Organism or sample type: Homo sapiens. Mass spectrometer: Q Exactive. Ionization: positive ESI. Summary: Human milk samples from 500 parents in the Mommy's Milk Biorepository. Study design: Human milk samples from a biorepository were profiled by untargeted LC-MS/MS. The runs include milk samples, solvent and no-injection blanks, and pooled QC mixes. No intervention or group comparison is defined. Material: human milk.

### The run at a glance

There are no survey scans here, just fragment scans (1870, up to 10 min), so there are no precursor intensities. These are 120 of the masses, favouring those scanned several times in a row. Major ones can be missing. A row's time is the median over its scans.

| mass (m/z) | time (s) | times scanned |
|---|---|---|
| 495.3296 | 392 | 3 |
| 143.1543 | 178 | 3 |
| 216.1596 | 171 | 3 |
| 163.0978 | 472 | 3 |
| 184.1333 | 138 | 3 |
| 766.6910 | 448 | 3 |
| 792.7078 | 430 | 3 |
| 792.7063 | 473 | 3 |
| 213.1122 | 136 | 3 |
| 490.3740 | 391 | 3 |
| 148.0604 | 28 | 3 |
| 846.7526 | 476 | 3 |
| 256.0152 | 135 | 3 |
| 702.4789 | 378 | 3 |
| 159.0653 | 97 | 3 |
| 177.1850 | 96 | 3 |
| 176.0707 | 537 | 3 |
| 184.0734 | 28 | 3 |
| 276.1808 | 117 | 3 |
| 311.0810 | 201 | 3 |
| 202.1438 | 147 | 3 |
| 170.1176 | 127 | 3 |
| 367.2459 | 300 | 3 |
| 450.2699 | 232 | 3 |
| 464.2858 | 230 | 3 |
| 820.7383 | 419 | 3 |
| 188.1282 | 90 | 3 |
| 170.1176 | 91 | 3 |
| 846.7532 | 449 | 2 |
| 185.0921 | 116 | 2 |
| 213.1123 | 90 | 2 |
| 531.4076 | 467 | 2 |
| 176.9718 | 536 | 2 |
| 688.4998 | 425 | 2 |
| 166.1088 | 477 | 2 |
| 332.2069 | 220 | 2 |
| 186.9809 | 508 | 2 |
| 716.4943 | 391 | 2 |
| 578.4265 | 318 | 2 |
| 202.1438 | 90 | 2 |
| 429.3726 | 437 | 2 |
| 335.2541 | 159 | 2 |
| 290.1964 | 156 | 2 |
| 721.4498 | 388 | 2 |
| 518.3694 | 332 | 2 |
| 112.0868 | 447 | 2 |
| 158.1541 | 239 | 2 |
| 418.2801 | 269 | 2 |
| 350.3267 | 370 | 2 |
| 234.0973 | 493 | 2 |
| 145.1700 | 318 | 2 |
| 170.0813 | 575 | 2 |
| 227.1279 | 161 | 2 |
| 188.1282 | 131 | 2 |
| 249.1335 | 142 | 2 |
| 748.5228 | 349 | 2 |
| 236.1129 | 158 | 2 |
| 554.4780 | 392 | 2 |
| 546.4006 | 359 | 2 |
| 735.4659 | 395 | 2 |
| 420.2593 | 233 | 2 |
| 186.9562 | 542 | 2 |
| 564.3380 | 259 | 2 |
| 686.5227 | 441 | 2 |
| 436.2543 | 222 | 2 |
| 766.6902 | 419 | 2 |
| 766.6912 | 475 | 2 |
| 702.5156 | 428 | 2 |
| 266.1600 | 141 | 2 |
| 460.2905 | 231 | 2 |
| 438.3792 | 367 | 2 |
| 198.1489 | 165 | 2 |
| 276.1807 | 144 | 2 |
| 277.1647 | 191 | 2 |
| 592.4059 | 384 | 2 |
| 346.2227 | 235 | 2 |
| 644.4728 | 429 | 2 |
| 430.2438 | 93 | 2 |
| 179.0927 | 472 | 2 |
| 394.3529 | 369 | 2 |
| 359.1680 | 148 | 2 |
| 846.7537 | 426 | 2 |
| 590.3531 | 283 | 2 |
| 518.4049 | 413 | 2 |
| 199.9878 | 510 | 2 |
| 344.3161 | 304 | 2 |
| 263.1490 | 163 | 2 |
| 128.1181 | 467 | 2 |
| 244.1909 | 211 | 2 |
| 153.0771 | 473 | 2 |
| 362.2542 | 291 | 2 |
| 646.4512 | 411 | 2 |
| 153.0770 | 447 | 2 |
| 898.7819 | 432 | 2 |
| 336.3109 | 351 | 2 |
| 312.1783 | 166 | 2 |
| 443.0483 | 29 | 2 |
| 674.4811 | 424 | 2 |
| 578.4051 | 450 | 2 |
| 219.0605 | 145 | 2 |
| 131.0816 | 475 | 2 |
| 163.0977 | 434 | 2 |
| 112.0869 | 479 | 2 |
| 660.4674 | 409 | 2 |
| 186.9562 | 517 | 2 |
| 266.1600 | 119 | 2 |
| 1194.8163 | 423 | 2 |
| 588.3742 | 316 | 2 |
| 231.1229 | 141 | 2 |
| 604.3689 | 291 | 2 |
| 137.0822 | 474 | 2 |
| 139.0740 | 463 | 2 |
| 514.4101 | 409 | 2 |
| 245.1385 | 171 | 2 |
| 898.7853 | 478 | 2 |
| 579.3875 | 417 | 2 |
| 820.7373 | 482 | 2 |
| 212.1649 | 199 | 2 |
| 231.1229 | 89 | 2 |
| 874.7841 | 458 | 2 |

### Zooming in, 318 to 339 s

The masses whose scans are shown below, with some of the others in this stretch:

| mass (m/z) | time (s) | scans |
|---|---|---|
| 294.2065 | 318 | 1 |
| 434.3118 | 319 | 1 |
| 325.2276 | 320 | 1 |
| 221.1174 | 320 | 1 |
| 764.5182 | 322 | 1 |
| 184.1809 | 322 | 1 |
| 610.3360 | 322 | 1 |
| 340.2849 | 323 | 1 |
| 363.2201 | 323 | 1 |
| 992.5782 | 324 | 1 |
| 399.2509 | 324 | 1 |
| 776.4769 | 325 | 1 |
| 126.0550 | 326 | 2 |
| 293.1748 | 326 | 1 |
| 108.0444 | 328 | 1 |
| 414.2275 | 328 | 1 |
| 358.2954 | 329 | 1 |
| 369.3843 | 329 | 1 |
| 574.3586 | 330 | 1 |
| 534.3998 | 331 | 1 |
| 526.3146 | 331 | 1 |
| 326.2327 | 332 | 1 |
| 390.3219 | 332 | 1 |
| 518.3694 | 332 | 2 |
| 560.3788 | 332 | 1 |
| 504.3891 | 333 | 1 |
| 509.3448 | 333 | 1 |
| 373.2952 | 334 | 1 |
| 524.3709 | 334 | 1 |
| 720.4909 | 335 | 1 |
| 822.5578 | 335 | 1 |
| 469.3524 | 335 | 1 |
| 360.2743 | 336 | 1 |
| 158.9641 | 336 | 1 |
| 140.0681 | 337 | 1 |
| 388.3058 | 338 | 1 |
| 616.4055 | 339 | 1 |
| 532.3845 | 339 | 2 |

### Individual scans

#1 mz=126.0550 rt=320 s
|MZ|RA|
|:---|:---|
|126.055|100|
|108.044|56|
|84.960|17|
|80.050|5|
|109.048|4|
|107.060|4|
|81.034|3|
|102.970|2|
Likely formula C6H7NO2 ([M+H]+, ion C6H8NO2+). Likely class: Phenols.
Peak formulas, by exact mass:
  80.050 C5H6N+ (loss of CH2O2)
  81.034 C5H5O+ (loss of CH3NO)
  108.044 C6H6NO+ (loss of H2O)
  126.055 C6H8NO2+ precursor
Ranked candidates for C6H7NO2 [M+H]+:
  4-aminobenzene-1,3-diol, Nc1ccc(O)cc1O (11%)
  4-Aminocatechol, Nc1ccc(O)c(O)c1 (11%)
  3-aminobenzene-1,2-diol, Nc1cccc(O)c1O (7%)
  2-aminobenzene-1,3-diol, Nc1c(O)cccc1O (5%)
  aminohydroquinone, Nc1cc(O)ccc1O (4%)
  not listed (62%)

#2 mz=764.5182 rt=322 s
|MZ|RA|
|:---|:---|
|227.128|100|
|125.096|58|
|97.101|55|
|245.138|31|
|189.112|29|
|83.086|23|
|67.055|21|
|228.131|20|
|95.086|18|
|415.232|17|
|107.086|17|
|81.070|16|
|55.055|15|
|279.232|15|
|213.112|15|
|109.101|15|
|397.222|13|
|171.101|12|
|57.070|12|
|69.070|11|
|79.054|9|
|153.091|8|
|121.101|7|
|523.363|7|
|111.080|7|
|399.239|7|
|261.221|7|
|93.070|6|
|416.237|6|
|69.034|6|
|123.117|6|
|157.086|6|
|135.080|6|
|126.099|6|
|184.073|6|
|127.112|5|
Small ions: 171.101 C9H15O3+, 157.086 C8H13O3+, 135.080 C9H11O+, 125.096 C8H13O+, 123.117 C9H15+, 121.101 C9H13+, 111.080 C7H11O+, 109.101 C8H13+, 107.086 C8H11+, 97.101 C7H13+, 95.086 C7H11+, 93.070 C7H9+, 83.086 C6H11+, 81.070 C6H9+, 79.054 C6H7+, 69.070 C5H9+, 69.034 C4H5O+, 67.055 C5H7+, 57.070 C4H9+, 55.055 C4H7+. No confident formula. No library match.

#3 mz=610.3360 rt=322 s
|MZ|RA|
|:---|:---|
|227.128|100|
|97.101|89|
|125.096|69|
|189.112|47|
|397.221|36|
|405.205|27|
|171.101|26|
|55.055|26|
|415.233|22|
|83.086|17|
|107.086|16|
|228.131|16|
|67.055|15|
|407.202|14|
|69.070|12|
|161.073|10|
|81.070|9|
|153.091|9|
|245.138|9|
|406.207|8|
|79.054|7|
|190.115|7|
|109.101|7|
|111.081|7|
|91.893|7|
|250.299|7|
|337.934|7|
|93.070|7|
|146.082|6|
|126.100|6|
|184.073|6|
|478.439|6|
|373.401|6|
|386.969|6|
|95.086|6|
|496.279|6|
Small ions: 171.101 C9H15O3+, 125.096 C8H13O+, 111.081 C7H11O+, 109.101 C8H13+, 107.086 C8H11+, 97.101 C7H13+, 95.086 C7H11+, 93.070 C7H9+, 83.086 C6H11+, 81.070 C6H9+, 79.054 C6H7+, 69.070 C5H9+, 67.055 C5H7+, 55.055 C4H7+. No confident formula. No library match.

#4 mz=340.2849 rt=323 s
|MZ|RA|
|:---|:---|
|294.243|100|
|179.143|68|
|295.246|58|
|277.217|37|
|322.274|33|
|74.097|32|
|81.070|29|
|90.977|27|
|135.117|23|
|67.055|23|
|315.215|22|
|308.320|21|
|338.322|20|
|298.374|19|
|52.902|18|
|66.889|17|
The ion is C20H38NO3+.
Peak formulas, by exact mass:
  67.055 C5H7+
  74.097 C4H12N+
  81.070 C6H9+
  135.117 C10H15+
  179.143 C12H19O+
  277.217 C18H29O2+
  294.243 C18H32NO2+ (loss of C2H6O)
  322.274 C20H36NO2+ (loss of H2O)

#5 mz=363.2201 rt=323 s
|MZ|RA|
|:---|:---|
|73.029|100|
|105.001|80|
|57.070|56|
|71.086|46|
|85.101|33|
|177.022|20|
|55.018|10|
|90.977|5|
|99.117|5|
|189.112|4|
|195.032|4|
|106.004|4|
Best ion formula, uncertain: C18H35O5S+.
Peak formulas, by exact mass:
  55.018 C3H3O+
  57.070 C4H9+
  71.086 C5H11+
  73.029 C3H5O2+
  85.101 C6H13+
  99.117 C7H15+
  105.001 C3H5O2S+
  177.022 C6H9O4S+
Ranked candidates for C18H34O5S [M+H]+:
  CCCCCCCCCCCCOC(=O)CCS(=O)CCC(=O)O (in silico) (17%)
  not listed (83%)

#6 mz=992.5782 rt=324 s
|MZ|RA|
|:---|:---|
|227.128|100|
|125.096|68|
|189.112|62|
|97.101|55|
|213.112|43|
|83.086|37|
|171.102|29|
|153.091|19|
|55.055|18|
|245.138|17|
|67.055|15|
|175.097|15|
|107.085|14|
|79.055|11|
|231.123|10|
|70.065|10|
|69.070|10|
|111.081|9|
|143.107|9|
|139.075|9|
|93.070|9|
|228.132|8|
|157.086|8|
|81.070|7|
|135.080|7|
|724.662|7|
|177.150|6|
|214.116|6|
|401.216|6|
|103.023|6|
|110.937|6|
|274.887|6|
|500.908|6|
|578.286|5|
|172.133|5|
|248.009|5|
Small ions: 172.133 C9H18NO2+, 171.102 C9H15O3+, 157.086 C8H13O3+, 143.107 C8H15O2+, 139.075 C8H11O2+, 135.080 C9H11O+, 125.096 C8H13O+, 111.081 C7H11O+, 107.085 C8H11+, 97.101 C7H13+, 93.070 C7H9+, 83.086 C6H11+, 81.070 C6H9+, 79.055 C6H7+, 70.065 C4H8N+, 69.070 C5H9+, 67.055 C5H7+, 55.055 C4H7+. No confident formula. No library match.

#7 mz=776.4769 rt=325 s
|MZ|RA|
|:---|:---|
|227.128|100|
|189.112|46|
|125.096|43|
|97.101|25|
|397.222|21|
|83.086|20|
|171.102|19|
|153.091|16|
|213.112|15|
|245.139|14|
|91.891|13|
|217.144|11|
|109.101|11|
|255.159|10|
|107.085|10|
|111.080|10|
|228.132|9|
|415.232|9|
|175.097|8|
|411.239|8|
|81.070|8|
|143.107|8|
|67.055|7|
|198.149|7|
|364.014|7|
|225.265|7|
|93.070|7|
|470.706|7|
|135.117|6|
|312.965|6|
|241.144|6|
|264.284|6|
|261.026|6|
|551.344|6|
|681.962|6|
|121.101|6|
Likely formula C39H66O14 ([M+NH4]+, ion C39H70NO14+).
Peak formulas, by exact mass:
  67.055 C5H7+
  81.070 C6H9+
  83.086 C6H11+
  93.070 C7H9+
  97.101 C7H13+
  107.085 C8H11+
  109.101 C8H13+
  111.080 C7H11O+
  121.101 C9H13+
  125.096 C8H13O+
  135.117 C10H15+
  143.107 C8H15O2+
  153.091 C9H13O2+
  171.102 C9H15O3+
  175.097 C8H15O4+
  189.112 C9H17O4+
  198.149 C11H20NO2+
  213.112 C11H17O4+
  217.144 C11H21O4+
  227.128 C12H19O4+
  241.144 C13H21O4+
  245.139 C12H21O5+
  255.159 C14H23O4+
  364.014 C11H10NO13+
  397.222 C21H33O7+
  411.239 C22H35O7+
  415.232 C21H35O8+
  551.344 C27H51O11+

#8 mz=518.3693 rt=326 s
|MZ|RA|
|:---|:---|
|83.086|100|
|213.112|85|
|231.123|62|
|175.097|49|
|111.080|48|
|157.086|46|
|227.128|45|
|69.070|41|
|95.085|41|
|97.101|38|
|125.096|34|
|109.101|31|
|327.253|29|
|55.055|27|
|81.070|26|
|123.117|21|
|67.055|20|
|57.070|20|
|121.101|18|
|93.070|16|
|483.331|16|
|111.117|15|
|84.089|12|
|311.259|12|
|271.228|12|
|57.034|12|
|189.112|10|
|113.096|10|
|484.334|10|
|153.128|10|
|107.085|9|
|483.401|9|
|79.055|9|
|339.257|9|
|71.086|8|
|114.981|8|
Likely formula C27H48O8 ([M+NH4]+, ion C27H52NO8+).
Peak formulas, by exact mass:
  55.055 C4H7+
  57.034 C3H5O+
  57.070 C4H9+
  67.055 C5H7+
  69.070 C5H9+
  71.086 C5H11+
  79.055 C6H7+
  81.070 C6H9+
  83.086 C6H11+
  93.070 C7H9+
  95.085 C7H11+
  97.101 C7H13+
  107.085 C8H11+
  109.101 C8H13+
  111.080 C7H11O+
  111.117 C8H15+
  113.096 C7H13O+
  121.101 C9H13+
  123.117 C9H15+
  125.096 C8H13O+
  153.128 C10H17O+
  157.086 C8H13O3+
  175.097 C8H15O4+
  189.112 C9H17O4+
  213.112 C11H17O4+
  227.128 C12H19O4+
  231.123 C11H19O5+
  271.228 C16H31O3+
  311.259 C19H35O3+
  327.253 C19H35O4+
  483.331 C27H47O7+ (loss of H2O + NH3)

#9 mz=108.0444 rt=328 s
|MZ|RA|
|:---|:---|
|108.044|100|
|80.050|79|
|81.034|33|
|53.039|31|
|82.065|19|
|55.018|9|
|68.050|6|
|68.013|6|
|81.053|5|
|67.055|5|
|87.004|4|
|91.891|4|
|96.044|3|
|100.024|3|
The ion is C6H6NO+.
Peak formulas, by exact mass:
  53.039 C4H5+ (loss of C2HNO)
  55.018 C3H3O+ (loss of C3H3N)
  68.013 C3H2NO+ (loss of C3H4)
  80.050 C5H6N+ (loss of CO)
  81.034 C5H5O+ (loss of HCN)
  108.044 C6H6NO+ precursor

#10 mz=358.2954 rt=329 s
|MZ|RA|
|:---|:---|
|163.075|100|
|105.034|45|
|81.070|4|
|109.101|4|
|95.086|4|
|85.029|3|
Best ion formula, uncertain: C20H40NO4+. Another ion of the same compound would help confirm this.
Peak formulas, by exact mass:
  81.070 C6H9+
  105.034 C7H5O+
  163.075 C10H11O2+

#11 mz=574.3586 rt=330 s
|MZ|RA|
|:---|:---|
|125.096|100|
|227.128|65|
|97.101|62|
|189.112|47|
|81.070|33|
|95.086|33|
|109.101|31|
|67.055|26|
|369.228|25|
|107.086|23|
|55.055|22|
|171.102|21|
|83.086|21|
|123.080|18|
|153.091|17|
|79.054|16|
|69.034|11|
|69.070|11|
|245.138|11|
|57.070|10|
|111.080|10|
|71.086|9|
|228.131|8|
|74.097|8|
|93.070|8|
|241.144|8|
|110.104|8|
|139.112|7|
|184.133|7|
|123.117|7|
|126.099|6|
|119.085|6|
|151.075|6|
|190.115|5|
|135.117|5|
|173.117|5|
Ranked ion formulas (unconfirmed): C29H52NO10+, score 0.82. If C29H52NO10+: fragments: 369.228 C20H33O6+, 245.138 C12H21O5+, 241.144 C13H21O4+, 227.128 C12H19O4+, 189.112 C9H17O4+, 184.133 C10H18NO2+, 173.117 C9H17O3+, 171.102 C9H15O3+, 153.091 C9H13O2+, 151.075 C9H11O2+, 139.112 C9H15O+, 135.117 C10H15+, 125.096 C8H13O+, 123.117 C9H15+, 123.080 C8H11O+, 119.085 C9H11+, 111.080 C7H11O+, 109.101 C8H13+, 107.086 C8H11+, 97.101 C7H13+, 95.086 C7H11+, 93.070 C7H9+, 83.086 C6H11+, 81.070 C6H9+, 79.054 C6H7+, 71.086 C5H11+, 69.070 C5H9+, 69.034 C4H5O+, 67.055 C5H7+, 57.070 C4H9+, 55.055 C4H7+. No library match.

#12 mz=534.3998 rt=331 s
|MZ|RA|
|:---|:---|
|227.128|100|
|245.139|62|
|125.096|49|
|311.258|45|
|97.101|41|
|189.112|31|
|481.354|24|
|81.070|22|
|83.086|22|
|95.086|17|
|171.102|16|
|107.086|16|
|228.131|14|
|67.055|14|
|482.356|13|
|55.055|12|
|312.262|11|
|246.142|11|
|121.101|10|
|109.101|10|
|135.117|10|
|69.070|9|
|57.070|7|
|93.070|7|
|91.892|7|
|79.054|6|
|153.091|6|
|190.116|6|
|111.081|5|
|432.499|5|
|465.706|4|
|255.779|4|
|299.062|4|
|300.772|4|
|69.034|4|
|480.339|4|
Best ion formula, uncertain: C28H56NO8+.
Peak formulas, by exact mass:
  55.055 C4H7+
  57.070 C4H9+
  67.055 C5H7+
  69.034 C4H5O+
  69.070 C5H9+
  79.054 C6H7+
  81.070 C6H9+
  83.086 C6H11+
  93.070 C7H9+
  95.086 C7H11+
  97.101 C7H13+
  107.086 C8H11+
  109.101 C8H13+
  111.081 C7H11O+
  121.101 C9H13+
  125.096 C8H13O+
  135.117 C10H15+
  153.091 C9H13O2+
  171.102 C9H15O3+
  189.112 C9H17O4+
  227.128 C12H19O4+
  245.139 C12H21O5+
  311.258 C19H35O3+
  481.354 C28H49O6+ (loss of 2 H2O + NH3)

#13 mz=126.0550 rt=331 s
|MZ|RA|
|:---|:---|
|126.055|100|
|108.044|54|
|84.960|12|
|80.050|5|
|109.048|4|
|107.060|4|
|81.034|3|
Likely formula C6H7NO2 ([M+H]+, ion C6H8NO2+). Likely class: Phenols.
Peak formulas, by exact mass:
  80.050 C5H6N+ (loss of CH2O2)
  81.034 C5H5O+ (loss of CH3NO)
  108.044 C6H6NO+ (loss of H2O)
  126.055 C6H8NO2+ precursor
Ranked candidates for C6H7NO2 [M+H]+:
  4-aminobenzene-1,3-diol, Nc1ccc(O)cc1O (11%)
  4-Aminocatechol, Nc1ccc(O)c(O)c1 (11%)
  3-aminobenzene-1,2-diol, Nc1cccc(O)c1O (7%)
  2-aminobenzene-1,3-diol, Nc1c(O)cccc1O (5%)
  aminohydroquinone, Nc1cc(O)ccc1O (4%)
  not listed (62%)

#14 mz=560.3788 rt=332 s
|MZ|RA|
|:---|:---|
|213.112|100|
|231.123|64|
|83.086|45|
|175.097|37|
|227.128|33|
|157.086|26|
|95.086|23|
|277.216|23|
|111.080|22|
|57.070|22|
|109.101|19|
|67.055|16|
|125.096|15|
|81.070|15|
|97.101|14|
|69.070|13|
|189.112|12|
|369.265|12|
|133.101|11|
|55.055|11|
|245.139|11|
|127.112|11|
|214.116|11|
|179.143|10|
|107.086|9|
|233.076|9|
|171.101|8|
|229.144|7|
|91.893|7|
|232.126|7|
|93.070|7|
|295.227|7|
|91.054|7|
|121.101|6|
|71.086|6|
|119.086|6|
Best ion formula, uncertain: C29H54NO9+.
Peak formulas, by exact mass:
  55.055 C4H7+
  57.070 C4H9+
  67.055 C5H7+
  69.070 C5H9+
  71.086 C5H11+
  81.070 C6H9+
  83.086 C6H11+
  91.054 C7H7+
  93.070 C7H9+
  95.086 C7H11+
  97.101 C7H13+
  107.086 C8H11+
  109.101 C8H13+
  111.080 C7H11O+
  119.086 C9H11+
  121.101 C9H13+
  125.096 C8H13O+
  127.112 C8H15O+
  133.101 C10H13+
  157.086 C8H13O3+
  171.101 C9H15O3+
  175.097 C8H15O4+
  179.143 C12H19O+
  189.112 C9H17O4+
  213.112 C11H17O4+
  227.128 C12H19O4+
  229.144 C12H21O4+
  231.123 C11H19O5+
  245.139 C12H21O5+
  277.216 C18H29O2+
  295.227 C18H31O3+
  369.265 C21H37O5+

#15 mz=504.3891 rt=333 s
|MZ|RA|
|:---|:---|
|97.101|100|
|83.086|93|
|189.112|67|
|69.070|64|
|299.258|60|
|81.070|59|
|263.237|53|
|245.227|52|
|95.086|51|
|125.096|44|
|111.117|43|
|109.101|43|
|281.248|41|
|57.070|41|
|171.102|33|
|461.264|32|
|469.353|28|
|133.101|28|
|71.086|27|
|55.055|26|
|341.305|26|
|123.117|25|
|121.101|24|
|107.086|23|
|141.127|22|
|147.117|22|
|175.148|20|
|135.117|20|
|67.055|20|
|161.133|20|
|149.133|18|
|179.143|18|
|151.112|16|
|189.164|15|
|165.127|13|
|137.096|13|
Tentatively 9-(8-carboxyoctanoyloxy)-10-hydroxyoctadecanoic acid, CCCCCCCCC(O)C(CCCCCCCC(=O)O)OC(=O)CCCCCCCC(=O)O or a related isomer (C27H50O7, [M+NH4]+). Likely class: Fatty Acyls.
Peak formulas, by exact mass:
  55.055 C4H7+
  57.070 C4H9+
  67.055 C5H7+
  69.070 C5H9+
  71.086 C5H11+
  81.070 C6H9+
  83.086 C6H11+
  95.086 C7H11+
  97.101 C7H13+
  107.086 C8H11+
  109.101 C8H13+
  111.117 C8H15+
  121.101 C9H13+
  123.117 C9H15+
  125.096 C8H13O+
  133.101 C10H13+
  135.117 C10H15+
  137.096 C9H13O+
  141.127 C9H17O+
  147.117 C11H15+
  149.133 C11H17+
  151.112 C10H15O+
  161.133 C12H17+
  165.127 C11H17O+
  171.102 C9H15O3+
  175.148 C13H19+
  179.143 C12H19O+
  189.112 C9H17O4+
  189.164 C14H21+
  245.227 C18H29+
  263.237 C18H31O+
  281.248 C18H33O2+
  299.258 C18H35O3+
  341.305 C21H41O3+
  469.353 C27H49O6+ (loss of H2O + NH3)
Ranked candidates for C27H50O7 [M+NH4]+:
  9-(8-carboxyoctanoyloxy)-10-hydroxyoctadecanoic acid, CCCCCCCCC(O)C(CCCCCCCC(=O)O)OC(=O)CCCCCCCC(=O)O (32%)
  not listed (68%)

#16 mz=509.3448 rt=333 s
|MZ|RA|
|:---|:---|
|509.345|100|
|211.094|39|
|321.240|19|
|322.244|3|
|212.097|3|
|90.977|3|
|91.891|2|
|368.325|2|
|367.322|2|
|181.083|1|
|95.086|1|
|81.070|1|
Appears at about the same time as scan 15, and together they fit one molecule, C27H50O7, as [M+NH4]+ there and [M+Na]+ here. So this ion is probably C27H50NaO7+.
Peak formulas, by exact mass:
  211.094 C9H16NaO4+
  321.240 C18H34NaO3+
  367.322 C23H43O3+
  509.345 C27H50NaO7+ precursor

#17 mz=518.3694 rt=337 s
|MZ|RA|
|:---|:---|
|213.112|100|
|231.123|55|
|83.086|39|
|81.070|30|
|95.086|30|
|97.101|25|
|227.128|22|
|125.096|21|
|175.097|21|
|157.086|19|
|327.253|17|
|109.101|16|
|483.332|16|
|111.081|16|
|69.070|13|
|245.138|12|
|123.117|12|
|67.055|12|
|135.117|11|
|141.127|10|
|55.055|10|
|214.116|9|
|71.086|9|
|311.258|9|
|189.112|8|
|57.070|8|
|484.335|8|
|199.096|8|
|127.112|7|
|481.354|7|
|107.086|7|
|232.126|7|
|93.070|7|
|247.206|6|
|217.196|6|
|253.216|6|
Likely formula C27H48O8 ([M+NH4]+, ion C27H52NO8+).
Peak formulas, by exact mass:
  55.055 C4H7+
  57.070 C4H9+
  67.055 C5H7+
  69.070 C5H9+
  71.086 C5H11+
  81.070 C6H9+
  83.086 C6H11+
  93.070 C7H9+
  95.086 C7H11+
  97.101 C7H13+
  107.086 C8H11+
  109.101 C8H13+
  111.081 C7H11O+
  123.117 C9H15+
  125.096 C8H13O+
  127.112 C8H15O+
  135.117 C10H15+
  141.127 C9H17O+
  157.086 C8H13O3+
  175.097 C8H15O4+
  189.112 C9H17O4+
  199.096 C10H15O4+
  213.112 C11H17O4+
  217.196 C16H25+
  227.128 C12H19O4+
  231.123 C11H19O5+
  245.138 C12H21O5+
  247.206 C17H27O+
  253.216 C16H29O2+
  311.258 C19H35O3+
  327.253 C19H35O4+
  483.332 C27H47O7+ (loss of H2O + NH3)

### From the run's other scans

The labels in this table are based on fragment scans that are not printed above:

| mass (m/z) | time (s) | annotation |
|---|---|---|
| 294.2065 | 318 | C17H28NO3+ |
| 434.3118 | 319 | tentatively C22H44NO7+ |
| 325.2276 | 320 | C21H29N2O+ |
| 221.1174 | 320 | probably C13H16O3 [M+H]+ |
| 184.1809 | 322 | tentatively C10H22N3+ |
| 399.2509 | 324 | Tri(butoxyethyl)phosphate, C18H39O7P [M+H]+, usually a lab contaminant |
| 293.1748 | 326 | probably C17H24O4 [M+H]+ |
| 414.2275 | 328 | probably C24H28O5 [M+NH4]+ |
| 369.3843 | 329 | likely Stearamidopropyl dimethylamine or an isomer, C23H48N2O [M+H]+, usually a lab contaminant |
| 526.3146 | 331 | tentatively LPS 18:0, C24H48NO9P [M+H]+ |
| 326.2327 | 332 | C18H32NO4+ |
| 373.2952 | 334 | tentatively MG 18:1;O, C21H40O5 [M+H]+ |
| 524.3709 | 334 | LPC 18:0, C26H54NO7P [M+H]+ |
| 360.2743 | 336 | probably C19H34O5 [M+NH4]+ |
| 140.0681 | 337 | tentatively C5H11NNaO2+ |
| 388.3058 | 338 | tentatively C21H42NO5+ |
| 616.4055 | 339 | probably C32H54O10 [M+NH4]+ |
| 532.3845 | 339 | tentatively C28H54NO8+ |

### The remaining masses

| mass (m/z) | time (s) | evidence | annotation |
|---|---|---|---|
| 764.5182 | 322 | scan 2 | no label |
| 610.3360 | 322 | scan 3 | no label |
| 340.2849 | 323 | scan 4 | C20H38NO3+ |
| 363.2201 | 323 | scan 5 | tentatively C18H35O5S+ |
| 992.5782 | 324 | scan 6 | no label |
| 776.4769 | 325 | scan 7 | probably C39H66O14 [M+NH4]+ |
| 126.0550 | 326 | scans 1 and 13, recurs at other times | probably C6H7NO2 [M+H]+ (perhaps background, or a peak's tail) |
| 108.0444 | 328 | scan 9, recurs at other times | C6H6NO+ (perhaps background, or a peak's tail) |
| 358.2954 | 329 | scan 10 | tentatively C20H40NO4+ |
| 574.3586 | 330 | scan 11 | no label |
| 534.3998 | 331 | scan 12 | tentatively C28H56NO8+ |
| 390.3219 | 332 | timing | probably [M+NH4]+ of the molecule that gives 373.2952 (tentatively MG 18:1;O) |
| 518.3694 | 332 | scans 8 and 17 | probably C27H48O8 [M+NH4]+ |
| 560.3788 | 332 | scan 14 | tentatively C29H54NO9+ |
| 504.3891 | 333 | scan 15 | tentatively 9-(8-carboxyoctanoyloxy)-10-hydroxyoctadecanoic acid or an isomer, C27H50O7 [M+NH4]+ |
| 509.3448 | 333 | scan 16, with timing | probably [M+Na]+ of the molecule that gives 504.3891 (C27H50O7) |
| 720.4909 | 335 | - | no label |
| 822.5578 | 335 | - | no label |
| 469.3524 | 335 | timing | probably [M+H-H2O]+ of the molecule that gives 504.3891 (C27H50O7) |
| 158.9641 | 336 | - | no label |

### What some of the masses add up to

- At 333 s, 3 masses probably come from one molecule, tentatively 9-(8-carboxyoctanoyloxy)-10-hydroxyoctadecanoic acid or an isomer (C27H50O7): 504.3891 [M+NH4]+, 509.3448 [M+Na]+ and 469.3524 [M+H-H2O]+.
- At 334 s, 2 masses probably come from one molecule, tentatively MG 18:1;O (C21H40O5): 373.2952 [M+H]+ and 390.3219 [M+NH4]+.